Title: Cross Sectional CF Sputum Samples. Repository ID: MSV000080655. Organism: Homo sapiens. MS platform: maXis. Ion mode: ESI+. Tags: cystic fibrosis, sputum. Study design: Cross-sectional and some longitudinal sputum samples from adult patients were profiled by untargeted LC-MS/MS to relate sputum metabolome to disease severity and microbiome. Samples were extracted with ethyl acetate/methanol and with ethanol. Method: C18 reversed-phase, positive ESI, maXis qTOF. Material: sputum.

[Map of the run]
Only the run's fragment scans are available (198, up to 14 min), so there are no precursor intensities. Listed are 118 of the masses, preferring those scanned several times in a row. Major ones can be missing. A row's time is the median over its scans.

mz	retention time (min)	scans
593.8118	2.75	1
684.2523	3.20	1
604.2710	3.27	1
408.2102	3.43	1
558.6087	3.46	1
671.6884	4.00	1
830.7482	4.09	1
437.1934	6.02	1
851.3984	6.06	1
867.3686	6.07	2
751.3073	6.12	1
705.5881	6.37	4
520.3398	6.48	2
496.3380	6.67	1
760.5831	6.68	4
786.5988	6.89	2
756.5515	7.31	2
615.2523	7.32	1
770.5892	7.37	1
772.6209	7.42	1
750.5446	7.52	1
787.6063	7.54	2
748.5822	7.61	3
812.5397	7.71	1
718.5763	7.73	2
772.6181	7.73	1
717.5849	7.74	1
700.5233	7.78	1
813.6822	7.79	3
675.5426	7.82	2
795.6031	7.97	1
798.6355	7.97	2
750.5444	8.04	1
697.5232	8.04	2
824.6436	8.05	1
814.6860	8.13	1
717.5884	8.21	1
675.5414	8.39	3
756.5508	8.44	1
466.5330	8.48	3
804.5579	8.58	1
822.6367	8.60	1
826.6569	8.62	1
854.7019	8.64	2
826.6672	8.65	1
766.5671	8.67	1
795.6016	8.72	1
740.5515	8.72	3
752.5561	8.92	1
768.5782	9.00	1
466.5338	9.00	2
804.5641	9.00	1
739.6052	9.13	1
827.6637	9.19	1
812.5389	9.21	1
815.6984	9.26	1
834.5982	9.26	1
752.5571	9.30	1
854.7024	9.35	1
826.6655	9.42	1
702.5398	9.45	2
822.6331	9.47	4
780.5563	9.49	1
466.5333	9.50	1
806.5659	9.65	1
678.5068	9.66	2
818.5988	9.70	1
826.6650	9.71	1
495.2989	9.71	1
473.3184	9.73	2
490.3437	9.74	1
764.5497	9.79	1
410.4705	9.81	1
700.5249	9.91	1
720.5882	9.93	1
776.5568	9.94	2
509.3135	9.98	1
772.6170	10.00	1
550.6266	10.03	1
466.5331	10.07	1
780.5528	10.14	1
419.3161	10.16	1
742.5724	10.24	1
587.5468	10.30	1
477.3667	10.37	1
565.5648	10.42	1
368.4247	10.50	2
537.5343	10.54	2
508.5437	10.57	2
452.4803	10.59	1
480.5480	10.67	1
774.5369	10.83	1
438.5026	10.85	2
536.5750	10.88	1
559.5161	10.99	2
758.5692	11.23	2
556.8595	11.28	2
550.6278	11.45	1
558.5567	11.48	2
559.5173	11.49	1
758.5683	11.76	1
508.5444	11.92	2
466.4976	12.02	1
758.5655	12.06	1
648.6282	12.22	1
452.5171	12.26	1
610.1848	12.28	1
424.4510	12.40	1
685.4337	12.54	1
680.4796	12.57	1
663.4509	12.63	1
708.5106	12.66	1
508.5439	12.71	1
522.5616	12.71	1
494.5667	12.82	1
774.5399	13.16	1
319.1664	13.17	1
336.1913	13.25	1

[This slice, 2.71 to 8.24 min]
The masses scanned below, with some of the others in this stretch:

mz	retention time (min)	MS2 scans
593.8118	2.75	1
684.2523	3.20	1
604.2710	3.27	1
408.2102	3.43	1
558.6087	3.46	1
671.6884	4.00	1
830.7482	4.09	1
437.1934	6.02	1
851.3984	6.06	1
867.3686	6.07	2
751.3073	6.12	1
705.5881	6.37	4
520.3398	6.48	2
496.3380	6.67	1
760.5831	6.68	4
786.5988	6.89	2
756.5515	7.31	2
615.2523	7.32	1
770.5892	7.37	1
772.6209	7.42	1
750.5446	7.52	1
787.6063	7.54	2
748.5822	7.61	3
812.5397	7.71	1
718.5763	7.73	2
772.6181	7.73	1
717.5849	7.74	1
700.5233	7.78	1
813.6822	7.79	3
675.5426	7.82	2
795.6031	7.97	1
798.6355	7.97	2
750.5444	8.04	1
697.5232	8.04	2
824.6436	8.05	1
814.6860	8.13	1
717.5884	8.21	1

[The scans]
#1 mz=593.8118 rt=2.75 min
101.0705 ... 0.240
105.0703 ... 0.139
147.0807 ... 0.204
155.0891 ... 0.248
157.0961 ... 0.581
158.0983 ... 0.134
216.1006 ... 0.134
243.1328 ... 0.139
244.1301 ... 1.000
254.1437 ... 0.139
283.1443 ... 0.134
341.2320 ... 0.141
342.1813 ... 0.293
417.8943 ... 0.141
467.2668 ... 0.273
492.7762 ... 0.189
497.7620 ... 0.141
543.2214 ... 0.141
Fragments with one fitting formula: 105.0703 C8H9+, 101.0705 C4H9N2O+.

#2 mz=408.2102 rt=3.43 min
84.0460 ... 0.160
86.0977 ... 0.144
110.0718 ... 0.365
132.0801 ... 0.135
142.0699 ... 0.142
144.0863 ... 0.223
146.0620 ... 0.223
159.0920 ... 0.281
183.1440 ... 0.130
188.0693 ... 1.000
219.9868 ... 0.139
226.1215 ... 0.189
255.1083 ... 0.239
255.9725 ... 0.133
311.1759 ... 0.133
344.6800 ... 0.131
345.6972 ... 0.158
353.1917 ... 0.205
Fragments with one fitting formula: 132.0801 C9H10N+.

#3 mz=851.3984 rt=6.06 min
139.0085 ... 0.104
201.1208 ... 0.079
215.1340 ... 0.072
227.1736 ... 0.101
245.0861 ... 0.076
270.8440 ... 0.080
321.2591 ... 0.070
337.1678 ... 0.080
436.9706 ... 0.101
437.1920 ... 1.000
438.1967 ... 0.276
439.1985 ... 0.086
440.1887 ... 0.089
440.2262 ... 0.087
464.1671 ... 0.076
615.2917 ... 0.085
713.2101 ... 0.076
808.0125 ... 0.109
Ion formula probably C48H60NaO12+. This scan alone may not settle the call.
Peak assignments:
- 321.2591 = C24H33+
- 245.0861 = C7H17O9+

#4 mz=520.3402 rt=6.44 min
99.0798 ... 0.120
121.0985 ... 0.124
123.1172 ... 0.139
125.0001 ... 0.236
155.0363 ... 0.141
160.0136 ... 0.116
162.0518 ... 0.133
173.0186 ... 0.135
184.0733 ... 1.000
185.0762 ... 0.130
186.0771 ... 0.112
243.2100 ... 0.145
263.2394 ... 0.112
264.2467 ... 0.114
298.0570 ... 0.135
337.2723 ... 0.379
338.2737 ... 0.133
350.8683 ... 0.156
Ion formula probably C26H51NO7P+. Class: Glycerophospholipids.
Peak assignments:
- 337.2723 = C21H37O3+
- 243.2100 = C18H27+
- 125.0001 = C2H6O4P+
- 123.1172 = C9H15+
- 99.0798 = C6H11O+

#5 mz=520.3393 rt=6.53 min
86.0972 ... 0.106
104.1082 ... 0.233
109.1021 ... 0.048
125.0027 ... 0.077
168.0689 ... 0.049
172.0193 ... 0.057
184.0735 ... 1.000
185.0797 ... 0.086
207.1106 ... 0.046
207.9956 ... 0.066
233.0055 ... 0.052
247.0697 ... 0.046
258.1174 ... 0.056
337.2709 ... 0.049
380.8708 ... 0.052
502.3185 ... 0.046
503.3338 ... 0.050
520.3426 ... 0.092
Level 3: LPC 18:2 | C26H50NO7P | [M+H]+.
Peak assignments:
- 520.3426 = precursor
- 109.1021 = C8H13+
- 86.0972 = C5H12N+

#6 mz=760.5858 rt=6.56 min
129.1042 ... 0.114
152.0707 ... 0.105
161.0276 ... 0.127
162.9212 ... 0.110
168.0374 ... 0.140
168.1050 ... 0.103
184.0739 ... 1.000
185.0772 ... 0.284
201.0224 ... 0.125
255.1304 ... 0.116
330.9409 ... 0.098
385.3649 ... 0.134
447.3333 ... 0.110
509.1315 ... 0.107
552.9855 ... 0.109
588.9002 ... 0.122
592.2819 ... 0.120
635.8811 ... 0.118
Likely the lipid PC 34:1 (C42H82NO8P, [M+H]+).

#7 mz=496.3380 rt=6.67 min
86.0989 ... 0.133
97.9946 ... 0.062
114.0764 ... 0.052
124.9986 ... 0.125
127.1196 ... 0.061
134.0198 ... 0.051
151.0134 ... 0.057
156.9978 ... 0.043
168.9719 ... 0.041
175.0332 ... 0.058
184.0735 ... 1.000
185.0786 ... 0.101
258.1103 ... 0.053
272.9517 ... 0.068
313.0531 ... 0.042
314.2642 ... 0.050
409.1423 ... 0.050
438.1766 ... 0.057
The ion is C24H51NO7P+.
Peak assignments:
- 258.1103 = C8H21NO6P+

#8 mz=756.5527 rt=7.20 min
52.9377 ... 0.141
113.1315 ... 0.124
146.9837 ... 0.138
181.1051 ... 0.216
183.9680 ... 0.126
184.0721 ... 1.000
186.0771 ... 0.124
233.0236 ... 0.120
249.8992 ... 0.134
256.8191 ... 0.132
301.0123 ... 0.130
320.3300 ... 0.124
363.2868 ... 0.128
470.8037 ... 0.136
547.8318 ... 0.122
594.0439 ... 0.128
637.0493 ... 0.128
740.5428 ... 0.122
Likely the lipid PC 34:3 (C42H78NO8P, [M+H]+).

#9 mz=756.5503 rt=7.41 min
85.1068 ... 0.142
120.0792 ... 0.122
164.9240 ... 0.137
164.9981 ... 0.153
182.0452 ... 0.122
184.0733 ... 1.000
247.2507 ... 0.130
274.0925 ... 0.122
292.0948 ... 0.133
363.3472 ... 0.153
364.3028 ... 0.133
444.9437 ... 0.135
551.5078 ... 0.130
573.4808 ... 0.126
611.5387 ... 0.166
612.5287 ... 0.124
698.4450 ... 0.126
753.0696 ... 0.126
phosphatidylcholine; PC 34:3; C42H78NO8P; [M+H]+. Only the total of carbons and double bonds is known.
Peak assignments:
- 611.5387 = C41H71O3+
- 551.5078 = C38H65NO+•
- 182.0452 = C8H8NO4+

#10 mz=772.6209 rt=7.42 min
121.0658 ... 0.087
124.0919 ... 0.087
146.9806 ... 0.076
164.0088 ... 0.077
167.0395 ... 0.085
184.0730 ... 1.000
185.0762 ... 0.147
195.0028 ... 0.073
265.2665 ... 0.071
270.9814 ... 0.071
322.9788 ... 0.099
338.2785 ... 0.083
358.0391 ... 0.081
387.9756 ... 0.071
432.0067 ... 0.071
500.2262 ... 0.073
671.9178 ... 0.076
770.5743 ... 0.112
C44H87NO7P+; most likely C44H86NO7P as [M+H]+. No structure assigned. Class: Glycerophospholipids.
Peak assignments:
- 121.0658 = C8H9O+

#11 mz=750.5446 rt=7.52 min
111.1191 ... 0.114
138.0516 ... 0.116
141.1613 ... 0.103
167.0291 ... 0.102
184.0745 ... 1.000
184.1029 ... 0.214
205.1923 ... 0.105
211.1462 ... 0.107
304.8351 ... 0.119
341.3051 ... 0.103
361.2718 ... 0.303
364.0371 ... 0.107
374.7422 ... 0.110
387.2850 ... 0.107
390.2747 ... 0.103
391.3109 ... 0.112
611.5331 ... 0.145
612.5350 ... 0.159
Ion formula probably C43H77NO7P+.
Peak assignments:
- 612.5350 = C40H70NO3+
- 390.2747 = C20H41NO4P+
- 361.2718 = C23H37O3+
- 341.3051 = C21H41O3+
- 211.1462 = C9H24O3P+

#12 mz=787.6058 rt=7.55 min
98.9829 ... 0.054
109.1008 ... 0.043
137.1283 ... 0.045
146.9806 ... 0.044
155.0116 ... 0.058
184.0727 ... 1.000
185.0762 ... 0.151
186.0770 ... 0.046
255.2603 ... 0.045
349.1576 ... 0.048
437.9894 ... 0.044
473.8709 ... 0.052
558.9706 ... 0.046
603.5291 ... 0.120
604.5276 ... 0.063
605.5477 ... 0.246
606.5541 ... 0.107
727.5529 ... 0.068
Ion formula probably C44H85NO8P+. What was isolated is the M+1 isotope of that ion.

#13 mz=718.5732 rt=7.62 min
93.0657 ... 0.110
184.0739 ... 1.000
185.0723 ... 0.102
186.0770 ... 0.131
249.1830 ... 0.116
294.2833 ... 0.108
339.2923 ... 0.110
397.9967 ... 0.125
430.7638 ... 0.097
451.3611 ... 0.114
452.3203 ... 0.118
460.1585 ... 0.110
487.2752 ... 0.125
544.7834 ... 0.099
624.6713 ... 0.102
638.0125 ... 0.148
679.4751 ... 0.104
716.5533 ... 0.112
[M+H]+ of PC O-32:1, C40H80NO7P (rule-based lipid annotation). Only the total of carbons and double bonds is known.
Peak assignments:
- 339.2923 = C24H37N+•

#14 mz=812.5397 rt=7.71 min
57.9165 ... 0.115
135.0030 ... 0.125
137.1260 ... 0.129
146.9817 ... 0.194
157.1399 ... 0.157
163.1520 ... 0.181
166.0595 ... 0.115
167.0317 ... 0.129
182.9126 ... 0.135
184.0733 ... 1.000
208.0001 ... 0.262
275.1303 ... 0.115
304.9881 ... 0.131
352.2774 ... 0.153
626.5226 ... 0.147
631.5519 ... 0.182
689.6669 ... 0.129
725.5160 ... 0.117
A weak lead: PC 36:5;O2, C44H78NO10P, [M+H]+.

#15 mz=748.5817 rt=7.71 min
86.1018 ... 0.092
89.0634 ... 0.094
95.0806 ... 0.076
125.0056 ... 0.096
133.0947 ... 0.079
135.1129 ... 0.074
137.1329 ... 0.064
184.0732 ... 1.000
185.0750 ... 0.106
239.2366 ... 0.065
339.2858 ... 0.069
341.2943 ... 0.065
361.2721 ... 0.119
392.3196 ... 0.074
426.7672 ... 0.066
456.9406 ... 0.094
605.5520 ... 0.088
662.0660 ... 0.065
Fragments are those of a phosphatidylcholine. Mass fits PC 33:0, C41H82NO8P, as [M+H]+. Sum composition; the individual chains are not resolved.
Peak assignments:
- 605.5520 = C39H73O4+
- 361.2721 = C23H37O3+
- 239.2366 = C16H31O+
- 137.1329 = C10H17+

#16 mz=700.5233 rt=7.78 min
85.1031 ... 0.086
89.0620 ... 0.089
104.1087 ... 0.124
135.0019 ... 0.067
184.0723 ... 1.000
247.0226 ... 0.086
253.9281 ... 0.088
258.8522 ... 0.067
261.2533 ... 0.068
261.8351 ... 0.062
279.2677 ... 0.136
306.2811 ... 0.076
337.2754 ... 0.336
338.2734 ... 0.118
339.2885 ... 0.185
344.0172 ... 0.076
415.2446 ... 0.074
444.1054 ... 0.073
Ion formula probably C39H75NO7P+. This scan alone may not settle the call.
Peak assignments:
- 339.2885 = C21H39O3+
- 337.2754 = C21H37O3+
- 306.2811 = C20H36NO+
- 279.2677 = C19H35O+

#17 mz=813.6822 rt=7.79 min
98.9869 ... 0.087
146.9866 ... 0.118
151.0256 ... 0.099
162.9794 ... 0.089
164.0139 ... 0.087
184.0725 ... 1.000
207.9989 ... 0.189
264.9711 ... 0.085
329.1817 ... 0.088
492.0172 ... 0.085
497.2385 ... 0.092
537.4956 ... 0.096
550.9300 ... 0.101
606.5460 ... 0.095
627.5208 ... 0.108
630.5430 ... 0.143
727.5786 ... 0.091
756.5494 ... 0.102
C47H94N2O6P+; most likely C47H93N2O6P as [M+H]+. No structure assigned.
Peak assignments:
- 727.5786 = C41H80N2O6P+
- 627.5208 = C36H72N2O4P+
- 537.4956 = C33H65N2O3+
- 329.1817 = C12H30N2O6P+
- 162.9794 = C4H4O5P+
- 151.0256 = C3H8N2O3P+

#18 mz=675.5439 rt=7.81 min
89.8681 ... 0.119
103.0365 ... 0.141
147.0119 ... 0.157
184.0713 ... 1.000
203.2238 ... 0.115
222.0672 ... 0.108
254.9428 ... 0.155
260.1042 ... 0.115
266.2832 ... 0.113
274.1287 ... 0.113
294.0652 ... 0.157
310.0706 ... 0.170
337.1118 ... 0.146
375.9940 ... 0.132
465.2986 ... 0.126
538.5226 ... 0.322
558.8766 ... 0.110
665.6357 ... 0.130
Ion formula probably C37H76N2O6P+.

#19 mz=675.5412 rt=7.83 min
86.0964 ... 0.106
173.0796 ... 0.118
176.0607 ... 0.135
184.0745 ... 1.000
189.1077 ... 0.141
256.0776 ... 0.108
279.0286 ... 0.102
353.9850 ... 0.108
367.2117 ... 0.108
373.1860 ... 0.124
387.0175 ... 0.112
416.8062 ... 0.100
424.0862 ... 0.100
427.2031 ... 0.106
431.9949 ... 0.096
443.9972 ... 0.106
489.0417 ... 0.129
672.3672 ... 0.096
Lipid: SM 32:1;O2 (C37H75N2O6P, [M+H]+). Sum composition; the individual chains are not resolved.
Peak assignments:
- 86.0964 = C5H12N+

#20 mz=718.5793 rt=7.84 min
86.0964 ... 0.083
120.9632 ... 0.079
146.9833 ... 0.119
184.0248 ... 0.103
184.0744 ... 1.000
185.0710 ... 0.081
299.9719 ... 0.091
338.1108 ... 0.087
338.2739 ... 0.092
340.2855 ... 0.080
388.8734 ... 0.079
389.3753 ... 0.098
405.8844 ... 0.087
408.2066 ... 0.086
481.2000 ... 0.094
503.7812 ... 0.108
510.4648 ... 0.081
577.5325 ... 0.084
A weak lead: PC O-32:1, C40H80NO7P, [M+H]+. This scan alone may not settle the call.
Peak assignments:
- 577.5325 = C34H74O4P+
- 389.3753 = C27H49O+
- 340.2855 = C20H38NO3+
- 146.9833 = C4H4O4P+
- 86.0964 = C5H12N+

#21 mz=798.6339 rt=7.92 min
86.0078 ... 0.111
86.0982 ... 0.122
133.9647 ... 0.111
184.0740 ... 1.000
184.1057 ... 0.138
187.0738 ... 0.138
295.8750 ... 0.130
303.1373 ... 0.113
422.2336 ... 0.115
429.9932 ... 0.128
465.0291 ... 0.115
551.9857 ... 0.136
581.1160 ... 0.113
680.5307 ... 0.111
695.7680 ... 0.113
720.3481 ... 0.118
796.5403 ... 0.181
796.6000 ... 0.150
[M+H]+ of PC O-38:3, C46H88NO7P (rule-based lipid annotation).
Peak assignments:
- 680.5307 = C44H73O3P+•
- 187.0738 = C5H16O5P+
- 133.9647 = C2HNO4P+

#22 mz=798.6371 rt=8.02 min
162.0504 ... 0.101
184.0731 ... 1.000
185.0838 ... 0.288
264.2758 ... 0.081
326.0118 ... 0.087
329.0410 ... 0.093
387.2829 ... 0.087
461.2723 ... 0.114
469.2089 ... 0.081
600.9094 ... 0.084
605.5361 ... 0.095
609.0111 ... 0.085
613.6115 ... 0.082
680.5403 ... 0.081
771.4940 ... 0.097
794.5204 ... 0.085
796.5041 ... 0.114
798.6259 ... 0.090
A weak lead: PC O-38:3, C46H88NO7P, [M+H]+.
Peak assignments:
- 680.5403 = C40H75NO5P+
- 613.6115 = C39H81O4+
- 185.0838 = C12H11NO+•

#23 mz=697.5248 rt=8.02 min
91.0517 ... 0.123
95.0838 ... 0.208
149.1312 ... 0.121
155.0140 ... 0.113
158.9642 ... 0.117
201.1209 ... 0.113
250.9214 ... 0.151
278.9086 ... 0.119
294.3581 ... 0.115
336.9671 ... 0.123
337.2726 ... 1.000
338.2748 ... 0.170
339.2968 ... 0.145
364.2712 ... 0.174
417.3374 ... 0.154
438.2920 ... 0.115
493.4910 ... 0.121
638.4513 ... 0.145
Ion formula probably C39H74N2O6P+. This scan alone may not settle the call.

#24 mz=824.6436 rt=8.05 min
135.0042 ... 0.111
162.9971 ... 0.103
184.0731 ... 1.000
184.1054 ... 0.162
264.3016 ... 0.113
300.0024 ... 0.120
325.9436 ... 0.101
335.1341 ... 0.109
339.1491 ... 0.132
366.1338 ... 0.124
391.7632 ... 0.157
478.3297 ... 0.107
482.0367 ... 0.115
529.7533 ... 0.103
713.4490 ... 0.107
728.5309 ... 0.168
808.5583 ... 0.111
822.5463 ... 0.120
Ion formula probably C48H89NO7P+. What was isolated is the M+2 isotope of that ion.

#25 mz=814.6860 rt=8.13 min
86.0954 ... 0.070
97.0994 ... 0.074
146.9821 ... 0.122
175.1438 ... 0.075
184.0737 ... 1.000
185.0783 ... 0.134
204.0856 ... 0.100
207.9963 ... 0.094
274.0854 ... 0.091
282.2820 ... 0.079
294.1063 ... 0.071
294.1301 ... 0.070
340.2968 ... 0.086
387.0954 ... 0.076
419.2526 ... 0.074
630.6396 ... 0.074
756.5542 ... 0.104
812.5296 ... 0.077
A weak lead: SM 42:2;O2, C47H93N2O6P, [M+H]+. What was isolated is the M+1 isotope of that ion.

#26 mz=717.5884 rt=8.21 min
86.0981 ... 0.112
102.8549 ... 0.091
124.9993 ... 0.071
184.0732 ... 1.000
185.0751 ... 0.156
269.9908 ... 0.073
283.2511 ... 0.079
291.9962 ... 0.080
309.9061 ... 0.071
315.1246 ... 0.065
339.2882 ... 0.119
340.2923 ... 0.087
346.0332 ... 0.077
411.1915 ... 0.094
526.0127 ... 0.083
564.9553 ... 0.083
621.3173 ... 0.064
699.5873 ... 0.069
[M+H]+ of SM 35:1;O2, C40H81N2O6P (rule-based lipid annotation). Sum composition; the individual chains are not resolved.
Peak assignments:
- 339.2882 = C21H39O3+

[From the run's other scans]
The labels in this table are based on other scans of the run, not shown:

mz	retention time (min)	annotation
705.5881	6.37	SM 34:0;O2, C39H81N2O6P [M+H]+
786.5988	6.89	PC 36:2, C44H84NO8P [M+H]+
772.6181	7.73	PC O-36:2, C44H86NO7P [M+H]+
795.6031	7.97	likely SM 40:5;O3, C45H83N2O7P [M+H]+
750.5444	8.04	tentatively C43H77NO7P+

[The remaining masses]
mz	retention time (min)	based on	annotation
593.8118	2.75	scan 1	unassigned
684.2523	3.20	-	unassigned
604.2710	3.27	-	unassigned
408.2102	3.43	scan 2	unassigned
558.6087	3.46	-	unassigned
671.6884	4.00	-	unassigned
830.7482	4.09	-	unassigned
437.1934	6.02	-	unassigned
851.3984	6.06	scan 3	tentatively C48H60NaO12+
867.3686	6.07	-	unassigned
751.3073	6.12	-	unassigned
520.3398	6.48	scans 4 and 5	LPC 18:2, C26H50NO7P [M+H]+
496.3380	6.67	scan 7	C24H51NO7P+
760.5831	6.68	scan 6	likely PC 34:1, C42H82NO8P [M+H]+
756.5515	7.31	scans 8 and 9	likely PC 34:3, C42H78NO8P [M+H]+
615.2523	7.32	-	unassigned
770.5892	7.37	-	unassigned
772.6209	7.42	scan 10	probably C44H86NO7P [M+H]+
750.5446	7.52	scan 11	tentatively C43H77NO7P+
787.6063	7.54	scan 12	perhaps an isotope peak of C44H85NO8P+
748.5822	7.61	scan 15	PC 33:0, C41H82NO8P [M+H]+
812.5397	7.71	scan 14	tentatively PC 36:5;O2, C44H78NO10P [M+H]+
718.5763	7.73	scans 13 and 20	PC O-32:1, C40H80NO7P [M+H]+
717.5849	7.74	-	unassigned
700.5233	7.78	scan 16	tentatively C39H75NO7P+
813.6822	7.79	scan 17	probably C47H93N2O6P [M+H]+
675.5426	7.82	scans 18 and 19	SM 32:1;O2, C37H75N2O6P [M+H]+
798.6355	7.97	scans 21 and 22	PC O-38:3, C46H88NO7P [M+H]+
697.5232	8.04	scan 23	tentatively C39H74N2O6P+
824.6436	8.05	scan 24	perhaps an isotope peak of C48H89NO7P+
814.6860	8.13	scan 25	perhaps an isotope peak of C47H94N2O6P+
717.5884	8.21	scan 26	SM 35:1;O2, C40H81N2O6P [M+H]+